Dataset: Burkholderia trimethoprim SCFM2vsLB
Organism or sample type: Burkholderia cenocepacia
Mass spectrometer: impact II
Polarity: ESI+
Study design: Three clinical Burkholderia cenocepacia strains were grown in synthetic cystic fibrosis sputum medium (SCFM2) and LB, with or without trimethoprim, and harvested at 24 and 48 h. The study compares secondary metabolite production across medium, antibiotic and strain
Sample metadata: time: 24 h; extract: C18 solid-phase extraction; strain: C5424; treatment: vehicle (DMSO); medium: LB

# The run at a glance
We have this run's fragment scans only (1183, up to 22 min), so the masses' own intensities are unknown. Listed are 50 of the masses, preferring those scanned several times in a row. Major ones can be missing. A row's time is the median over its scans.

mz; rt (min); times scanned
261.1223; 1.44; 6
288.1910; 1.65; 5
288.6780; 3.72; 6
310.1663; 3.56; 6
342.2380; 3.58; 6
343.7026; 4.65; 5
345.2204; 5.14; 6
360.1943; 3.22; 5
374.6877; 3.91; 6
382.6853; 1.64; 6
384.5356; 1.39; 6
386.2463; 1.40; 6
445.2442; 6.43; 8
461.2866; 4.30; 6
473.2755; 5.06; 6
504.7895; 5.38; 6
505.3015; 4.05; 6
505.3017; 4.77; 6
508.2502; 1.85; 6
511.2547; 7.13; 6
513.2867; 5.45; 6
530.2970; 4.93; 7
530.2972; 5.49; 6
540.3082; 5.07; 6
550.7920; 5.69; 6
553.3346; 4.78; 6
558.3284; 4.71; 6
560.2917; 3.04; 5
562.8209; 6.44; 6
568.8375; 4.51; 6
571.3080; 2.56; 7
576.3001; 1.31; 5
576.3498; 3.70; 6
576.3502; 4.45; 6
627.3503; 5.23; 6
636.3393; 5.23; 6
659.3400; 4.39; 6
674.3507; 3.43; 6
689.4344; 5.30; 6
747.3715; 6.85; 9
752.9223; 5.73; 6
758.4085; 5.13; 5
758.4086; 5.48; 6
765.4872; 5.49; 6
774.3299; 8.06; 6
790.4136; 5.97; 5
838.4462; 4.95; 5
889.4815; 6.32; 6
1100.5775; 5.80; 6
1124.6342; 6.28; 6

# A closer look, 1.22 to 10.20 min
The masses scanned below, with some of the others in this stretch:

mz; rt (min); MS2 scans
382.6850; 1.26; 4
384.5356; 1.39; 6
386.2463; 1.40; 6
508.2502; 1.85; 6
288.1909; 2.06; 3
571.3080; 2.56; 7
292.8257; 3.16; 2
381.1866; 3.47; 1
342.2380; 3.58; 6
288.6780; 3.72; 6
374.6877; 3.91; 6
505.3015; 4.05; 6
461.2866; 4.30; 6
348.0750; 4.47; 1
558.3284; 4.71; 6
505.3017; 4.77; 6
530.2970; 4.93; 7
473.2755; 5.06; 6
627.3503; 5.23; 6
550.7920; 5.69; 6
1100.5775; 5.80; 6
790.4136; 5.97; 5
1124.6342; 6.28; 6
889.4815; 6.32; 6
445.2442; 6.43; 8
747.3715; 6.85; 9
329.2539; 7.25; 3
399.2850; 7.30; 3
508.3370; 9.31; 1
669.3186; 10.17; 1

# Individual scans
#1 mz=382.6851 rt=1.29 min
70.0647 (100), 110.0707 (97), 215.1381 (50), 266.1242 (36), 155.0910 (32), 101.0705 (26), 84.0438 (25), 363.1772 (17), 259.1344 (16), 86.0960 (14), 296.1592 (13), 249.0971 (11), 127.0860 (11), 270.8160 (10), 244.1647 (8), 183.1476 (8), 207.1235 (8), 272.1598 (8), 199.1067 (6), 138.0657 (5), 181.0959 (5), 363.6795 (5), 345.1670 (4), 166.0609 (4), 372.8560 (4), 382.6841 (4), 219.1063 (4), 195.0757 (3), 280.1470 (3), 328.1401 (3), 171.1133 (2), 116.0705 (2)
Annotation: Low-mass fragments fit 101.0705 C4H9N2O+, 86.0960 C5H12N+, 70.0647 C4H8N+. Possible markers: 70.0647 (proline immonium).

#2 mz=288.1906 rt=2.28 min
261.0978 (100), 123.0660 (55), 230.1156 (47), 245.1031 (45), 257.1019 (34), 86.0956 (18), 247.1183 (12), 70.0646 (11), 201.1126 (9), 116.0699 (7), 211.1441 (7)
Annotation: Ion formula probably C13H26N3O4+. Much of the strong signal is not assigned to this ion.

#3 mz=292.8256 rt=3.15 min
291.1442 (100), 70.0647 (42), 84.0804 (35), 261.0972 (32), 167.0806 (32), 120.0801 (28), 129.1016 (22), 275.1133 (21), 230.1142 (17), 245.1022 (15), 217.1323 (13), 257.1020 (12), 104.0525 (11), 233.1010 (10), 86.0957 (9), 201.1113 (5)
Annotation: Low-mass fragments fit 86.0957 C5H12N+, 84.0804 C5H10N+, 70.0647 C4H8N+. Possible markers: 84.0804 (lysine or pipecolate immonium), 70.0647 (proline immonium).

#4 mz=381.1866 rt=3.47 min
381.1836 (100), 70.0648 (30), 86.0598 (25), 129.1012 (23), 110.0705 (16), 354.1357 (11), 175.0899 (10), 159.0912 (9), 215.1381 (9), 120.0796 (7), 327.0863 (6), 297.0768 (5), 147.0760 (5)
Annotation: Low-mass fragments fit 86.0598 C4H8NO+, 70.0648 C4H8N+. Possible markers: 70.0648 (proline immonium).

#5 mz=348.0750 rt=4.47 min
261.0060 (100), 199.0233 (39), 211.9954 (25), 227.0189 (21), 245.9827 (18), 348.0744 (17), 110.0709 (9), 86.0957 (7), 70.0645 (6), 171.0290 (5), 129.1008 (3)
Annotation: Ion formula probably C14H22NO3S3+.
Peaks: 70.0645 = C4H8N+ | 86.0957 = C5H12N+ | 171.0290 = C8H11S2+ | 199.0233 = C9H11OS2+ | 261.0060 = C10H13O2S3+ (C4H9NO lost) | 348.0744 = precursor

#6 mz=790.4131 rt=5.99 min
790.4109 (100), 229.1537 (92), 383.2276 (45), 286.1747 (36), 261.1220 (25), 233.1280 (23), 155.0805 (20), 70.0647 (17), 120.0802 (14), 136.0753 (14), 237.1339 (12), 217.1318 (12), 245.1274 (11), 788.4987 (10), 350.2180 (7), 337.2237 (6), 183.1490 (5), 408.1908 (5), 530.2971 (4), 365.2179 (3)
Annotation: Likely CCC(C)C(NC(=O)C1CCCN1C(=O)CNC(=O)C1CCCN1C(=O)C(Cc1ccccc1)NC(=O)C1CCCN1C(=O)C(N)Cc1ccc(O)cc1)C(=O)O or a close isomer (C41H55N7O9, [M+H]+).
Peaks: 70.0647 = C4H8N+ | 120.0802 = C8H10N+ | 136.0753 = C8H10NO+ | 155.0805 = C7H11N2O2+ | 183.1490 = C10H19N2O+ | 217.1318 = C13H17N2O+ | 229.1537 = C11H21N2O3+ | 233.1280 = C13H17N2O2+ | 245.1274 = C14H17N2O2+ | 261.1220 = C14H17N2O3+ | 790.4109 = precursor

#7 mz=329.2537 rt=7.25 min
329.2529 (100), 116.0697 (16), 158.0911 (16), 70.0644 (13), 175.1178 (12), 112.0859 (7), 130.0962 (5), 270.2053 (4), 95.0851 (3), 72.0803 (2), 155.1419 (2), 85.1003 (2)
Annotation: C16H33N4O3+; most likely C16H32N4O3 as [M+H]+. No structure assigned. Likely class: Carboxylic acids and derivatives.
Peaks: 70.0644 = C4H8N+ | 72.0803 = C4H10N+ | 85.1003 = C6H13+ | 95.0851 = C7H11+ | 112.0859 = C5H10N3+ | 116.0697 = C5H10NO2+ | 130.0962 = C5H12N3O+ | 155.1419 = C10H19O+ | 158.0911 = C6H12N3O2+ | 175.1178 = C6H15N4O2+ | 270.2053 = C15H28NO3+ (CH5N3 lost) | 329.2529 = precursor

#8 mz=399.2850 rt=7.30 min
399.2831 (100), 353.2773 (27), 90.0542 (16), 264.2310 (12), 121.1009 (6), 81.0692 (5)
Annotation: Composition C21H39N2O5+; not identified further.
Candidates for C21H38N2O5 [M+H]+, with the chance of each: CCCCCCCCCCCCNC1(C(=O)O)CCC(=O)OCC1CC(N)=O 0.08 | CCCCCC=CCCCCCCCC(=O)NC(CO)C(=O)NC(C)C(=O)O (in silico) 0.03 | something else 0.89
Peaks: 81.0692 = C6H9+ | 90.0542 = C3H8NO2+ | 121.1009 = C9H13+ | 264.2310 = C17H30NO+ | 353.2773 = C20H37N2O3+ (CH2O2 lost) | 399.2831 = precursor

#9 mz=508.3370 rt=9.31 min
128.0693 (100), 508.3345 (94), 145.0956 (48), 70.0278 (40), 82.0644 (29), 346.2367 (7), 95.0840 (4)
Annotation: Formula candidates: C27H46N3O6+ 0.14. Low-mass fragments fit 70.0278 C3H4NO+.

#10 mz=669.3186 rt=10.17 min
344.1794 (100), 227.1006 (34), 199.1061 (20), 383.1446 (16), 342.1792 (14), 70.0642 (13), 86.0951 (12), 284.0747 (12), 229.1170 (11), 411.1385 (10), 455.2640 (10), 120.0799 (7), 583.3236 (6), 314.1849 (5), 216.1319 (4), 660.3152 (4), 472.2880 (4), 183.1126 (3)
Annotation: Low-mass fragments fit 86.0951 C5H12N+, 70.0642 C4H8N+.

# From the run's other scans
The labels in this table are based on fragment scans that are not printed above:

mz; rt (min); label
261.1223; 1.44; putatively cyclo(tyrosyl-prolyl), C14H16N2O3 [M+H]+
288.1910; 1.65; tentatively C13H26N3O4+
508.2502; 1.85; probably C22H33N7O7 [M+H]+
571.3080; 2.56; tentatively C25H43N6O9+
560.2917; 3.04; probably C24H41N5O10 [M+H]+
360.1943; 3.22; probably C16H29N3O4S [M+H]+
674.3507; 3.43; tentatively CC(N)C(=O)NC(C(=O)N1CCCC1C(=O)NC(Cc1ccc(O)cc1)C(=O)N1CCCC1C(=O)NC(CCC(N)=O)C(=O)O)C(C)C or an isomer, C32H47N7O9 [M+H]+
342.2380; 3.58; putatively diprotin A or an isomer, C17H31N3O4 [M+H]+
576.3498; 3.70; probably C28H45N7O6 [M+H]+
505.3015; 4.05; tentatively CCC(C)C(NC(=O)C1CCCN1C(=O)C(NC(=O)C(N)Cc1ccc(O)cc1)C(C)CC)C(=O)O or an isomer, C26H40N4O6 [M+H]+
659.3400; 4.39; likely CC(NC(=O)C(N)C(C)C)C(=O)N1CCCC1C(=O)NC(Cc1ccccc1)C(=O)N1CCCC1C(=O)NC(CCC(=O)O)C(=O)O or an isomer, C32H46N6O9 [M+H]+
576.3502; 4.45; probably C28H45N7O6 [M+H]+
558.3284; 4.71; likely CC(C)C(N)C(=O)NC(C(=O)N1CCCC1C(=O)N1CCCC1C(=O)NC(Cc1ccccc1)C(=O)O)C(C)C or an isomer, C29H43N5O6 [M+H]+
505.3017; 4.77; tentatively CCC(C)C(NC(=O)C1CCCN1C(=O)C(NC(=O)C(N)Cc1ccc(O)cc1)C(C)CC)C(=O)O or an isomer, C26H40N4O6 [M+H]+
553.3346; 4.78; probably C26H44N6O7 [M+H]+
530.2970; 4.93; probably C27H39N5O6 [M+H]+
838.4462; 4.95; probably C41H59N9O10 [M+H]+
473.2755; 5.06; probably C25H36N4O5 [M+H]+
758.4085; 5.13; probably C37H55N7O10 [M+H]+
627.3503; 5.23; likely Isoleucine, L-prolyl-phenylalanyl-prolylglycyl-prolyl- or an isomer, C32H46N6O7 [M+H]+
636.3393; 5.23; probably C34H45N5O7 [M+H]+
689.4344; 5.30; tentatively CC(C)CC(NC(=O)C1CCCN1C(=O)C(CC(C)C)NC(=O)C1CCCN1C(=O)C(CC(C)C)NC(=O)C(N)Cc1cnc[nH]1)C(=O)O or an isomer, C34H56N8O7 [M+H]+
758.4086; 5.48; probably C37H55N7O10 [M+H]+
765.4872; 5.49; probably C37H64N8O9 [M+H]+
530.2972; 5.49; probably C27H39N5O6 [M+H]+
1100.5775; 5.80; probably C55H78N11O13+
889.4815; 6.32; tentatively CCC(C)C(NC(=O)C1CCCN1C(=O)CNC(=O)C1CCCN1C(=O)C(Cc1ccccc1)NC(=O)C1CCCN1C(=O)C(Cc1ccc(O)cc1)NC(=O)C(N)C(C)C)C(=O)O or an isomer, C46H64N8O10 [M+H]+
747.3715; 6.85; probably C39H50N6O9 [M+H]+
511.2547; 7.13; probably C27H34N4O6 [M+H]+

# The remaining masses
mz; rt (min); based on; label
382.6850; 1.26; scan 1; unknown
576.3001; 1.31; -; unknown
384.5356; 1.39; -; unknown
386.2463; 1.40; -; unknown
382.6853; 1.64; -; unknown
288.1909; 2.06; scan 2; tentatively C13H26N3O4+ (the spectrum may be mixed)
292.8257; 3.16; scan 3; unknown
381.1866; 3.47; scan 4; unknown
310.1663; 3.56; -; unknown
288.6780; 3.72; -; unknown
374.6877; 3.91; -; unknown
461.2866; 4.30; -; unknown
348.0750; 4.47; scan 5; tentatively C14H22NO3S3+
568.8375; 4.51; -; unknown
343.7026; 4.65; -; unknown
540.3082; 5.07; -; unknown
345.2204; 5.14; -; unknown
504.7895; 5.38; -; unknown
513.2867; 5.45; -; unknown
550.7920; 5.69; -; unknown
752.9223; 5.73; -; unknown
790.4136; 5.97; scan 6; likely CCC(C)C(NC(=O)C1CCCN1C(=O)CNC(=O)C1CCCN1C(=O)C(Cc1ccccc1)NC(=O)C1CCCN1C(=O)C(N)Cc1ccc(O)cc1)C(=O)O or an isomer, C41H55N7O9 [M+H]+
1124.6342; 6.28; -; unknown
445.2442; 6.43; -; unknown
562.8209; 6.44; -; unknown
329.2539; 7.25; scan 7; probably C16H32N4O3 [M+H]+
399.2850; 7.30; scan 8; C21H39N2O5+
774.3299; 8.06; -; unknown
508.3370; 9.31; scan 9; unknown
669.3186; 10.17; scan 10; unknown